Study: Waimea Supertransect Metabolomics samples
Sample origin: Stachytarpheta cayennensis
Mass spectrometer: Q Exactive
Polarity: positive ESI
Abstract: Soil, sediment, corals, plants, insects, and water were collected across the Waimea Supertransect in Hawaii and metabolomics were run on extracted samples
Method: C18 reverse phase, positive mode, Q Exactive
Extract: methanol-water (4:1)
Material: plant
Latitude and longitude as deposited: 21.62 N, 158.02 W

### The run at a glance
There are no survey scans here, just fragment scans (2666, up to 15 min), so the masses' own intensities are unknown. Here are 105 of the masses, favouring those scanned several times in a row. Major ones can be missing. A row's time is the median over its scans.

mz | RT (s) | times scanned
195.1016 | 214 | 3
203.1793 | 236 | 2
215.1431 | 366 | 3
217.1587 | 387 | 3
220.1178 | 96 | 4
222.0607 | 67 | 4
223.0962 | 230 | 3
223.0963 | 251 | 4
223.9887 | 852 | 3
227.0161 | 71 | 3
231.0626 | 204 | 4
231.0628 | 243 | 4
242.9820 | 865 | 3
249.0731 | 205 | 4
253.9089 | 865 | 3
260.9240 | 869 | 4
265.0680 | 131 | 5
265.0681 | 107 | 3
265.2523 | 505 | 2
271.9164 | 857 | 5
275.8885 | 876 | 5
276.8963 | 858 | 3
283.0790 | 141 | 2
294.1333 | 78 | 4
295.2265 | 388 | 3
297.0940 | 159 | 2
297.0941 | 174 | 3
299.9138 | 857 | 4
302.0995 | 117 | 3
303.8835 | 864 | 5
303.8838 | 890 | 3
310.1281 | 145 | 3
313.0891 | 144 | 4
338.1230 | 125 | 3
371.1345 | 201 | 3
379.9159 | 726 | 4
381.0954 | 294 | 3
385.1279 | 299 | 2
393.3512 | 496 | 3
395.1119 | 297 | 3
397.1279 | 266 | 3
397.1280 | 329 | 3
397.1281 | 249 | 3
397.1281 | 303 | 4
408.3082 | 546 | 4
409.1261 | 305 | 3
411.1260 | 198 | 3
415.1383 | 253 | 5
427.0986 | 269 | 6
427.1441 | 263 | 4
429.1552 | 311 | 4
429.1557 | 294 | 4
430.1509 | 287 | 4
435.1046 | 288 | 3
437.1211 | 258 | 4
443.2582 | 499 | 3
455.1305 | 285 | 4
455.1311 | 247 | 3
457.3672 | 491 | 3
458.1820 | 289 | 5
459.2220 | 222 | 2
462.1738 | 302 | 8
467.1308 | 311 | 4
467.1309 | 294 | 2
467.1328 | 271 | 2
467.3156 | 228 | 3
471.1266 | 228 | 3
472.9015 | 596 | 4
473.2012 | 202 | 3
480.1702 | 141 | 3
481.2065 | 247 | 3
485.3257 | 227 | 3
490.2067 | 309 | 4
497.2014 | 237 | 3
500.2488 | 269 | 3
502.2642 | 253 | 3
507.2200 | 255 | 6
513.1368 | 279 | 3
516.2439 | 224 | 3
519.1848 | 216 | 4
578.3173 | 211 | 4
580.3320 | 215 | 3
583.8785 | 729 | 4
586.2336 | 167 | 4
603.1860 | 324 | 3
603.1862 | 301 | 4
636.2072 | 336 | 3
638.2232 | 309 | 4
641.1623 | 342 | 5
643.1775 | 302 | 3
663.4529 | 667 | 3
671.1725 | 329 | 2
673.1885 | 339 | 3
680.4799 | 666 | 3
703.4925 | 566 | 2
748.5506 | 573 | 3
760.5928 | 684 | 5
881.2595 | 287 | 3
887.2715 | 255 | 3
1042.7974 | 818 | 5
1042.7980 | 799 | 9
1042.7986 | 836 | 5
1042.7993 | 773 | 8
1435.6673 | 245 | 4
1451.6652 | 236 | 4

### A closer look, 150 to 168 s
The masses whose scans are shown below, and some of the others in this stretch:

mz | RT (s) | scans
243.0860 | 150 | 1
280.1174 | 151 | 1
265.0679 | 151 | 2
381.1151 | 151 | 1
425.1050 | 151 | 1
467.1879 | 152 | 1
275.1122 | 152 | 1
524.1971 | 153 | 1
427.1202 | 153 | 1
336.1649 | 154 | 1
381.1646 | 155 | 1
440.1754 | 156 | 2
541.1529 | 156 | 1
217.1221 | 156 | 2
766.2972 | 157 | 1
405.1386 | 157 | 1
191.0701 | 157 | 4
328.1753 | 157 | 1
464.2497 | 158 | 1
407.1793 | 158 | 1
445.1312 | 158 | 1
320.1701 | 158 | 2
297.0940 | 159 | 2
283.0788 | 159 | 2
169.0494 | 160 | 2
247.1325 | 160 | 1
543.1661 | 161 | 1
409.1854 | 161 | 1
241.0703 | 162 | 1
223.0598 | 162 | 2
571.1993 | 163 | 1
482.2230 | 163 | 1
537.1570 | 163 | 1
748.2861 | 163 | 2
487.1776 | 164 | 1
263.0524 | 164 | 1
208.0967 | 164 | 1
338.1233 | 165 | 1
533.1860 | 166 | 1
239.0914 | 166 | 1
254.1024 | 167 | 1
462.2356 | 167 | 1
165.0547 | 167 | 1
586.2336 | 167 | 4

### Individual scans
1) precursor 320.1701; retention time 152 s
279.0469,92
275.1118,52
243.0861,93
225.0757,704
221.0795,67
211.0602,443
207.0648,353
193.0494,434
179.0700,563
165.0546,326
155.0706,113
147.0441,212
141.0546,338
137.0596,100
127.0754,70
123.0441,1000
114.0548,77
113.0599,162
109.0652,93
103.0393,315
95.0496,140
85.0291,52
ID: C14H26NO7+; most likely C14H22O7 as [M+NH4]+. No structure assigned.
Peak assignments: 243.0861 = C11H15O6+; 225.0757 = C11H13O5+; 207.0648 = C11H11O4+; 165.0546 = C9H9O3+; 155.0706 = C8H11O3+; 147.0441 = C9H7O2+; 141.0546 = C7H9O3+; 137.0596 = C8H9O2+; 127.0754 = C7H11O2+; 123.0441 = C7H7O2+; 113.0599 = C6H9O2+; 109.0652 = C7H9O+; 103.0393 = C4H7O3+; 95.0496 = C6H7O+; 85.0291 = C4H5O2+

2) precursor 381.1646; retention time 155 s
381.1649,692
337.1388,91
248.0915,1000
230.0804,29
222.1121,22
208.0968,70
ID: Tentative formulas, best first: C18H25N2O7+ 0.62. The first would be C18H24N2O7 as [M+H]+. Under C18H25N2O7+: fragment formulas: 337.1388 C16H21N2O6+, 248.0915 C13H14NO4+, 208.0968 C11H14NO3+.

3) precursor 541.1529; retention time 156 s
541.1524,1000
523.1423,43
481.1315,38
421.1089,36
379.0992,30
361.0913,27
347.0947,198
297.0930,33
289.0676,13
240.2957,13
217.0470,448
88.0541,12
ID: C22H30NaO14+; most likely C22H30O14 as [M+Na]+. No structure assigned.
Peak assignments: 541.1524 = C22H30NaO14+ precursor; 523.1423 = C22H28NaO13+ (loss of H2O); 481.1315 = C20H26NaO12+ (loss of C2H4O2); 379.0992 = C16H20NaO9+; 347.0947 = C12H20NaO10+; 217.0470 = C10H10NaO4+

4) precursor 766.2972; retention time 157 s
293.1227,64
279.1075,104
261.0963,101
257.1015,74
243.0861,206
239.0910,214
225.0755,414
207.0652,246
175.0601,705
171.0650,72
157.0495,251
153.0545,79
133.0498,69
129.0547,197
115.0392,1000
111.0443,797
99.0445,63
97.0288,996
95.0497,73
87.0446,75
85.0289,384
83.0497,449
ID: C29H52NO22+; most likely C29H48O22 as [M+NH4]+. No structure assigned.
Peak assignments: 293.1227 = C12H21O8+; 279.1075 = C11H19O8+; 261.0963 = C11H17O7+; 257.1015 = C12H17O6+; 243.0861 = C11H15O6+; 239.0910 = C12H15O5+; 225.0755 = C11H13O5+; 207.0652 = C11H11O4+; 175.0601 = C7H11O5+; 171.0650 = C8H11O4+; 157.0495 = C7H9O4+; 153.0545 = C8H9O3+; 133.0498 = C5H9O4+; 129.0547 = C6H9O3+; 115.0392 = C5H7O3+; 111.0443 = C6H7O2+; 99.0445 = C5H7O2+; 97.0288 = C5H5O2+; 95.0497 = C6H7O+; 87.0446 = C4H7O2+; 85.0289 = C4H5O2+; 83.0497 = C5H7O+

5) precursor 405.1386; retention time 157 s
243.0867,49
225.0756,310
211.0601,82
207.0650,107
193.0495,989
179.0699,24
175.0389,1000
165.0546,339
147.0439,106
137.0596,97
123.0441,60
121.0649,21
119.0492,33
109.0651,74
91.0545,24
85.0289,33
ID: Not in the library, but it fragments like 6beta-hydroxyloganin (COC(=O)C1=COC(OC2OC(CO)C(O)C(O)C2O)C2C(C)C(O)C(O)C12) offset by -2.0157 = -H2. Formula C17H24O11, [M+H]+. The scaffold is a hypothesis.
Peak assignments: 243.0867 = C11H15O6+; 225.0756 = C11H13O5+; 211.0601 = C10H11O5+; 207.0650 = C11H11O4+; 193.0495 = C10H9O4+; 179.0699 = C10H11O3+; 175.0389 = C10H7O3+; 165.0546 = C9H9O3+; 147.0439 = C9H7O2+; 137.0596 = C8H9O2+; 123.0441 = C7H7O2+; 121.0649 = C8H9O+; 119.0492 = C8H7O+; 109.0651 = C7H9O+; 91.0545 = C7H7+; 85.0289 = C4H5O2+

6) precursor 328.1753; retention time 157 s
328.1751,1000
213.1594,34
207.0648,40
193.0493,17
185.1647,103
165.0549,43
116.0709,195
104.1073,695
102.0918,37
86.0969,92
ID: Best ion formula, uncertain: C16H26NO6+. Another ion of the same compound would help confirm this.
Peak assignments: 328.1751 = C16H26NO6+ precursor; 165.0549 = C9H9O3+; 116.0709 = C5H10NO2+; 104.1073 = C5H14NO+; 102.0918 = C5H12NO+; 86.0969 = C5H12N+

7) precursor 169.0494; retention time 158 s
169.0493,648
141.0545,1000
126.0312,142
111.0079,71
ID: [M+H]+ of C8H8O4; best candidate, uncertain: 2,6-Dimethoxyquinone, COC1=CC(=O)C=C(OC)C1=O.
Chance of each structure for C8H8O4 [M+H]+: 2,6-Dimethoxyquinone, COC1=CC(=O)C=C(OC)C1=O, p=58%; 3-methoxy-6-methylcyclohex-5-ene-1,2,4-trione, COC1C(=O)C=C(C)C(=O)C1=O, p=6%; none of these, p=36%
Peak assignments: 169.0493 = C8H9O4+ precursor; 141.0545 = C7H9O3+ (loss of CO); 126.0312 = C6H6O3+•; 111.0079 = C5H3O3+ (loss of C3H6O)

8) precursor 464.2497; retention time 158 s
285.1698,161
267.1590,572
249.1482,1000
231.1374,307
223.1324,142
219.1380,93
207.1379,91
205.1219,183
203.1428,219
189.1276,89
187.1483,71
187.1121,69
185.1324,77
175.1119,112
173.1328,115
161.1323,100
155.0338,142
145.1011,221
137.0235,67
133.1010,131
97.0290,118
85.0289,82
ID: C21H38NO10+; most likely C21H34O10 as [M+NH4]+. No structure assigned.
Chance of each structure for C21H34O10 [M+NH4]+: CC(=O)C1CC(C(C)(C)OC2OC(CO)C(O)C(O)C2O)CCC2(CO)OC(=O)CC12, p=10%; none of these, p=90%
Peak assignments: 285.1698 = C15H25O5+; 267.1590 = C15H23O4+; 249.1482 = C15H21O3+; 231.1374 = C15H19O2+; 223.1324 = C13H19O3+; 219.1380 = C14H19O2+; 207.1379 = C13H19O2+; 205.1219 = C13H17O2+; 203.1428 = C14H19O+; 189.1276 = C13H17O+; 187.1483 = C14H19+; 187.1121 = C13H15O+; 185.1324 = C14H17+; 175.1119 = C12H15O+; 173.1328 = C13H17+; 161.1323 = C12H17+; 155.0338 = C7H7O4+; 145.1011 = C11H13+; 137.0235 = C7H5O3+; 133.1010 = C10H13+; 97.0290 = C5H5O2+; 85.0289 = C4H5O2+

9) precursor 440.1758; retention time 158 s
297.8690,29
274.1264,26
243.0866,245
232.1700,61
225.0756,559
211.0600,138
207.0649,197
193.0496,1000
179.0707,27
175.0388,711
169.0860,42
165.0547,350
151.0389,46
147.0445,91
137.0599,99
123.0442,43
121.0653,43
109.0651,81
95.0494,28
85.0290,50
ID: C17H30NO12+; most likely C17H26O12 as [M+NH4]+. No structure assigned. Class: Prenol lipids.
Chance of each structure for C17H26O12 [M+NH4]+: Lamiide, COC(=O)C1=COC(OC2OC(CO)C(O)C(O)C2O)C2C1(O)CC(O)C2(C)O, p=15%; COC(=O)C1=COC(OC2OC(CO)C(O)C(O)C2O)C2C(C)(O)CC(O)C12O, p=5%; COC(=O)C1=COC(OC2OC(CO)C(O)C(O)C2O)C2C(C)C(O)C(O)C12O, p=3%; none of these, p=77%
Peak assignments: 243.0866 = C11H15O6+; 232.1700 = C15H22NO+; 225.0756 = C11H13O5+; 211.0600 = C10H11O5+; 207.0649 = C11H11O4+; 193.0496 = C10H9O4+; 175.0388 = C10H7O3+; 169.0860 = C9H13O3+; 165.0547 = C9H9O3+; 151.0389 = C8H7O3+; 147.0445 = C9H7O2+; 137.0599 = C8H9O2+; 123.0442 = C7H7O2+; 121.0653 = C8H9O+; 109.0651 = C7H9O+; 85.0290 = C4H5O2+

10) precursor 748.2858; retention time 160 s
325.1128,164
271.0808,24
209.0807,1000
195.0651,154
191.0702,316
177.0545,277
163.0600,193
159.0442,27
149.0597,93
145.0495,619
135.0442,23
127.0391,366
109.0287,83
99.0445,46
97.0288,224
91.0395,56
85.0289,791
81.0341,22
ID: C29H50NO21+; most likely C29H46O21 as [M+NH4]+. No structure assigned. Class: Prenol lipids.
Chance of each structure for C29H46O21 [M+NH4]+: COC(=O)C1=COC(OC2OC(COC3OC(CO)C(O)C(O)C3O)C(O)C(O)C2OC2OC(CO)C(O)C(O)C2O)C2C1C(O)CC2(C)O (in silico), p=6%; COC(=O)C1=COC(OC2OC(COC3OC(COC4OC(CO)C(O)C(O)C4O)C(O)C(O)C3O)C(O)C(O)C2O)C2C1C(O)CC2(C)O (in silico), p=4%; COC(=O)C1=COC(OC2OC(COC3OC(CO)C(O)C(O)C3OC3OC(CO)C(O)C(O)C3O)C(O)C(O)C2O)C2C1C(O)CC2(C)O (in silico), p=3%; none of these, p=87%
Peak assignments: 325.1128 = C12H21O10+; 209.0807 = C11H13O4+; 195.0651 = C10H11O4+; 191.0702 = C11H11O3+; 177.0545 = C10H9O3+; 163.0600 = C6H11O5+; 149.0597 = C9H9O2+; 145.0495 = C6H9O4+; 127.0391 = C6H7O3+; 109.0287 = C6H5O2+; 99.0445 = C5H7O2+; 97.0288 = C5H5O2+; 91.0395 = C3H7O3+; 85.0289 = C4H5O2+

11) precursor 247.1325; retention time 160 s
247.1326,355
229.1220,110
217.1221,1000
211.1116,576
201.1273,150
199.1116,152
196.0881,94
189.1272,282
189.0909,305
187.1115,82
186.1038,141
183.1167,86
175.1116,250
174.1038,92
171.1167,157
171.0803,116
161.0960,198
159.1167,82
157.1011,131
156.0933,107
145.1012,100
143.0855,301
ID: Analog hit: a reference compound | CC1C(=O)OC2C1CCC1(C)C(=O)C(=O)C(O)C(C)C21 | [M+H]+ | delta -34.0055 | -H2O2. Ion C15H19O3+, neutral C15H18O3. The scaffold is a hypothesis.
Peak assignments: 247.1326 = C15H19O3+ precursor; 229.1220 = C15H17O2+ (loss of H2O); 217.1221 = C14H17O2+ (loss of CH2O); 211.1116 = C15H15O+ (loss of 2 H2O); 201.1273 = C14H17O+ (loss of CH2O2); 199.1116 = C14H15O+ (loss of CH4O2); 189.1272 = C13H17O+ (loss of C2H2O2); 189.0909 = C12H13O2+ (loss of C3H6O); 183.1167 = C14H15+ (loss of CH2O2 + H2O); 175.1116 = C12H15O+ (loss of C3H4O2); 171.1167 = C13H15+ (loss of C2H4O3); 171.0803 = C12H11O+ (loss of C3H8O2); 161.0960 = C11H13O+ (loss of C4H6O2); 157.1011 = C12H13+ (loss of C3H6O3); 156.0933 = C12H12+•; 145.1012 = C11H13+; 143.0855 = C11H11+

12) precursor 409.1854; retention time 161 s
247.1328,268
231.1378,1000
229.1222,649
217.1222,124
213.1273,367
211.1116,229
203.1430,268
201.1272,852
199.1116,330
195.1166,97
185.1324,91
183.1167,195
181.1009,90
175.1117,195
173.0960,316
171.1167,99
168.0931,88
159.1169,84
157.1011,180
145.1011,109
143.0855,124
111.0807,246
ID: Ion formula C21H29O8+; adduct and structure open.
Chance of each structure: CC1=C(COC2OC(CO)C(O)C(O)C2O)C2=C(C)C3(CC3)C(C)(O)C(=O)C2=C1 as [M+H]+ (in silico), p=7%; Cc1c(CCOC2OC(CO)C(O)C(O)C2O)c(CO)cc2c1C(=O)C(C)(C)C2O as [M+H-H2O]+, p=5%; CC1=C(COC2COC(O)(CO)C(O)C2O)C2=C(C)C3(CC3)C(C)(O)C(=O)C2=C1 as [M+H]+, p=3%; none of these, p=85%
Peak assignments: 247.1328 = C15H19O3+; 231.1378 = C15H19O2+; 229.1222 = C15H17O2+; 217.1222 = C14H17O2+; 213.1273 = C15H17O+; 211.1116 = C15H15O+; 203.1430 = C14H19O+; 201.1272 = C14H17O+; 199.1116 = C14H15O+; 195.1166 = C15H15+; 185.1324 = C14H17+; 183.1167 = C14H15+; 181.1009 = C14H13+; 175.1117 = C12H15O+; 173.0960 = C12H13O+; 171.1167 = C13H15+; 159.1169 = C12H15+; 157.1011 = C12H13+; 145.1011 = C11H13+; 143.0855 = C11H11+; 111.0807 = C7H11O+

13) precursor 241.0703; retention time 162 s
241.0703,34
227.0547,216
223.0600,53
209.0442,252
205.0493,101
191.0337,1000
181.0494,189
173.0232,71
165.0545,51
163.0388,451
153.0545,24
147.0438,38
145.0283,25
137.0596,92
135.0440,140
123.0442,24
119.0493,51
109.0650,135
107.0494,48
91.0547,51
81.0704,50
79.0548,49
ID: C11H13O6+; most likely C11H12O6 as [M+H]+. No structure assigned.
Peak assignments: 241.0703 = C11H13O6+ precursor; 227.0547 = C10H11O6+ (loss of CH2); 223.0600 = C11H11O5+ (loss of H2O); 209.0442 = C10H9O5+ (loss of CH4O); 205.0493 = C11H9O4+ (loss of 2 H2O); 191.0337 = C10H7O4+; 181.0494 = C9H9O4+ (loss of C2H4O2); 165.0545 = C9H9O3+ (loss of C2H4O3); 163.0388 = C9H7O3+ (loss of C2H6O3); 137.0596 = C8H9O2+; 135.0440 = C8H7O2+; 119.0493 = C8H7O+; 109.0650 = C7H9O+; 107.0494 = C7H7O+; 91.0547 = C7H7+; 81.0704 = C6H9+; 79.0548 = C6H7+

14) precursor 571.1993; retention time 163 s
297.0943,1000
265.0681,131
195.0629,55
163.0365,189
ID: Ion formula C24H36NaO14+; adduct and structure open.
Peak assignments: 297.0943 = C12H18NaO7+; 265.0681 = C11H14NaO6+; 195.0629 = C8H12NaO4+; 163.0365 = C7H8NaO3+

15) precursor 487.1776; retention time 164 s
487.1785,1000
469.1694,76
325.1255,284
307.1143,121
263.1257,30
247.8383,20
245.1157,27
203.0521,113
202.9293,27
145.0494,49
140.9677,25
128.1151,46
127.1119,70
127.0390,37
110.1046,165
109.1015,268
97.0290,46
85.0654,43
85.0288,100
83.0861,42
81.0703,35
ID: Precursor loses C6H10O5 to 325.1255, C6H12O6 to 307.1143. By mass alone: 127.1119 C8H15O+, 127.0390 C6H7O3+, 109.1015 C8H13+, 97.0290 C5H5O2+, 85.0654 C5H9O+, 85.0288 C4H5O2+, 83.0861 C6H11+, 81.0703 C6H9+.

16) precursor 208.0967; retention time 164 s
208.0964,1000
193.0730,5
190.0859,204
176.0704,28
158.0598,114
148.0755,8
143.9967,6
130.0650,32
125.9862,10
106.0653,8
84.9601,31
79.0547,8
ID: Ion formula C11H14NO3+; adduct and structure open.
Peak assignments: 208.0964 = C11H14NO3+ precursor; 190.0859 = C11H12NO2+ (loss of H2O); 176.0704 = C10H10NO2+ (loss of CH4O); 158.0598 = C10H8NO+; 148.0755 = C9H10NO+ (loss of C2H4O2); 130.0650 = C9H8N+ (loss of C2H6O3)

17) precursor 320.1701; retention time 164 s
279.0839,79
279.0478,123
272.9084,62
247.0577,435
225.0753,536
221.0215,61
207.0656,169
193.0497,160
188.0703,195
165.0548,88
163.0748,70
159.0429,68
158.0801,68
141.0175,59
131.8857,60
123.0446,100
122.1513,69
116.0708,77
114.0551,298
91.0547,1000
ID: Best ion formula, uncertain: C14H26NO7+. A better scan would help confirm this.
Peak assignments: 225.0753 = C11H13O5+; 207.0656 = C11H11O4+; 188.0703 = C11H10NO2+; 165.0548 = C9H9O3+; 163.0748 = C10H11O2+; 141.0175 = C6H5O4+; 123.0446 = C7H7O2+; 91.0547 = C7H7+

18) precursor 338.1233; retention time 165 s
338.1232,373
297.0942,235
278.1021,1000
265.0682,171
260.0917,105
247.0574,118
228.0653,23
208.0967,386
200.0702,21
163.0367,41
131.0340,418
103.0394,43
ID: Best ion formula, uncertain: C16H20NO7+.
Peak assignments: 338.1232 = C16H20NO7+ precursor; 278.1021 = C14H16NO5+ (loss of C2H4O2); 260.0917 = C14H14NO4+ (loss of C2H6O3); 208.0967 = C11H14NO3+; 131.0340 = C5H7O4+; 103.0394 = C4H7O3+

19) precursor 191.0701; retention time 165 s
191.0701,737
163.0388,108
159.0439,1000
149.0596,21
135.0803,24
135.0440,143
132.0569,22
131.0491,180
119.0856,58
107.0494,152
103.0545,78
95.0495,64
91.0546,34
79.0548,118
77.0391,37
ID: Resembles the [M+H-H2O]+ spectrum of IsoFerulic acid (COc1ccc(C=CC(=O)O)cc1O, m/z 177.0546); the precursor differs by +CH2. Ion formula C11H11O3+. The formula is firmer than the structure.
Peak assignments: 191.0701 = C11H11O3+ precursor; 163.0388 = C9H7O3+ (loss of C2H4); 159.0439 = C10H7O2+ (loss of CH4O); 149.0596 = C9H9O2+ (loss of C2H2O); 135.0803 = C9H11O+ (loss of C2O2); 135.0440 = C8H7O2+ (loss of C3H4O); 131.0491 = C9H7O+ (loss of C2H4O2); 119.0856 = C9H11+ (loss of C2O3); 103.0545 = C8H7+ (loss of C3H4O3)

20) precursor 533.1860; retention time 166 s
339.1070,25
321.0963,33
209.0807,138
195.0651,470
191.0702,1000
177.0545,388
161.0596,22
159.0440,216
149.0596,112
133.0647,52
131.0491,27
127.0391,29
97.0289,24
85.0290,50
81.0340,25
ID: Ion formula C23H33O14+; adduct and structure open. Class: Prenol lipids.
Peak assignments: 209.0807 = C11H13O4+; 195.0651 = C10H11O4+; 191.0702 = C11H11O3+; 177.0545 = C10H9O3+; 159.0440 = C10H7O2+; 149.0596 = C9H9O2+; 133.0647 = C9H9O+; 85.0290 = C4H5O2+

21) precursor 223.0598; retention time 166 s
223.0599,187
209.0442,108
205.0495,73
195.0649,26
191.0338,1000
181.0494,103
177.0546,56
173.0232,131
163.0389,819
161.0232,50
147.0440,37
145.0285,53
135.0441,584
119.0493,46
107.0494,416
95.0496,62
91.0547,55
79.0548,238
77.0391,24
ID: Elutes with scan 13, and the two masses fit one molecule, C11H12O6, as [M+H]+ there and [M+H-H2O]+ here. So this ion is probably C11H11O5+.
Peak assignments: 223.0599 = C11H11O5+ precursor; 209.0442 = C10H9O5+ (loss of CH2); 205.0495 = C11H9O4+ (loss of H2O); 195.0649 = C10H11O4+ (loss of CO); 191.0338 = C10H7O4+ (loss of CH4O); 181.0494 = C9H9O4+ (loss of C2H2O); 177.0546 = C10H9O3+ (loss of CH2O2); 163.0389 = C9H7O3+ (loss of C2H4O2); 161.0232 = C9H5O3+ (loss of C2H6O2); 147.0440 = C9H7O2+ (loss of C2H4O3); 145.0285 = C9H5O2+ (loss of C2H6O3); 135.0441 = C8H7O2+ (loss of C3H4O3); 119.0493 = C8H7O+; 107.0494 = C7H7O+; 95.0496 = C6H7O+; 91.0547 = C7H7+; 79.0548 = C6H7+

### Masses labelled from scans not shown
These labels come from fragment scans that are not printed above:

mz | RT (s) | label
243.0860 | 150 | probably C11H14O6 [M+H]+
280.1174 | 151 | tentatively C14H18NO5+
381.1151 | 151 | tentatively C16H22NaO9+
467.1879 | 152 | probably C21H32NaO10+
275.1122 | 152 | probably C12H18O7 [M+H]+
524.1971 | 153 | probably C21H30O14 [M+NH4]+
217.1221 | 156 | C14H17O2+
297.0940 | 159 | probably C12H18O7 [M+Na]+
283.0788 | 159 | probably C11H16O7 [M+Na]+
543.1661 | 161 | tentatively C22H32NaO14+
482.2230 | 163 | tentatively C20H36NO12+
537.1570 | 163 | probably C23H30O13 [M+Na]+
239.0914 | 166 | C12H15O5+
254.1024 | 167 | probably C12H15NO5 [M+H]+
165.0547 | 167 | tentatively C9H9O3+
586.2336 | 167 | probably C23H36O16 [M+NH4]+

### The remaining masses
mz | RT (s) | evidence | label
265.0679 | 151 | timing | probably [M+Na]+ of the molecule that gives 243.0860 (C11H14O6)
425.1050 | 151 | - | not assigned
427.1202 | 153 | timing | probably [M+Na]+ of the molecule that gives 405.1386 (C17H24O11)
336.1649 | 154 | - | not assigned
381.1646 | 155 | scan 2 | not assigned
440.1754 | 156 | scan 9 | probably C17H26O12 [M+NH4]+
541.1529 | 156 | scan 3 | probably C22H30O14 [M+Na]+
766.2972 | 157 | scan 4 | probably C29H48O22 [M+NH4]+
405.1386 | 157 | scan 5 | probably C17H24O11 [M+H]+
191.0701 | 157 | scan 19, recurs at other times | C11H11O3+ (perhaps background, or a peak's tail)
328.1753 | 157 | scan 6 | tentatively C16H26NO6+
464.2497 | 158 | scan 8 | probably C21H34O10 [M+NH4]+
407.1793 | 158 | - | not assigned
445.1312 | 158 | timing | probably [M+Na]+ of the molecule that gives 440.1754 (C17H26O12)
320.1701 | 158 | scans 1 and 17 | probably C14H22O7 [M+NH4]+
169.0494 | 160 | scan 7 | tentatively 2,6-Dimethoxyquinone, C8H8O4 [M+H]+
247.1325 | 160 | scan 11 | probably C15H18O3 [M+H]+
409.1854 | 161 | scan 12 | C21H29O8+
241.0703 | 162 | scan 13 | probably C11H12O6 [M+H]+
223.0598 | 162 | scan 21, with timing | probably [M+H-H2O]+ of the molecule that gives 241.0703 (C11H12O6)
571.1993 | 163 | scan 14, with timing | probably [2M+Na]+ of the molecule that gives 297.0940 (C12H18O7)
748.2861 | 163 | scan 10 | probably C29H46O21 [M+NH4]+
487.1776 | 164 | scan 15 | not assigned
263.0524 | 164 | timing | probably [M+Na]+ of the molecule that gives 241.0703 (C11H12O6)
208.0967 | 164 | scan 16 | C11H14NO3+
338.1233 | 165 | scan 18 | tentatively C16H20NO7+
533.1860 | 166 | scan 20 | C23H33O14+
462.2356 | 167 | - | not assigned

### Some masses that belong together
- At 150 s, 2 masses probably come from one molecule, C11H14O6: 243.0860 [M+H]+ and 265.0679 [M+Na]+.
- At 156 s, 2 masses probably come from one molecule, C17H26O12: 440.1754 [M+NH4]+ and 445.1312 [M+Na]+.
- At 157 s, 2 masses probably come from one molecule, C17H24O11: 405.1386 [M+H]+ and 427.1202 [M+Na]+.
- At 159 s, 2 masses probably come from one molecule, C12H18O7: 297.0940 [M+Na]+ and 571.1993 [2M+Na]+.
- At 162 s, 3 masses probably come from one molecule, C11H12O6: 241.0703 [M+H]+, 263.0524 [M+Na]+ and 223.0598 [M+H-H2O]+.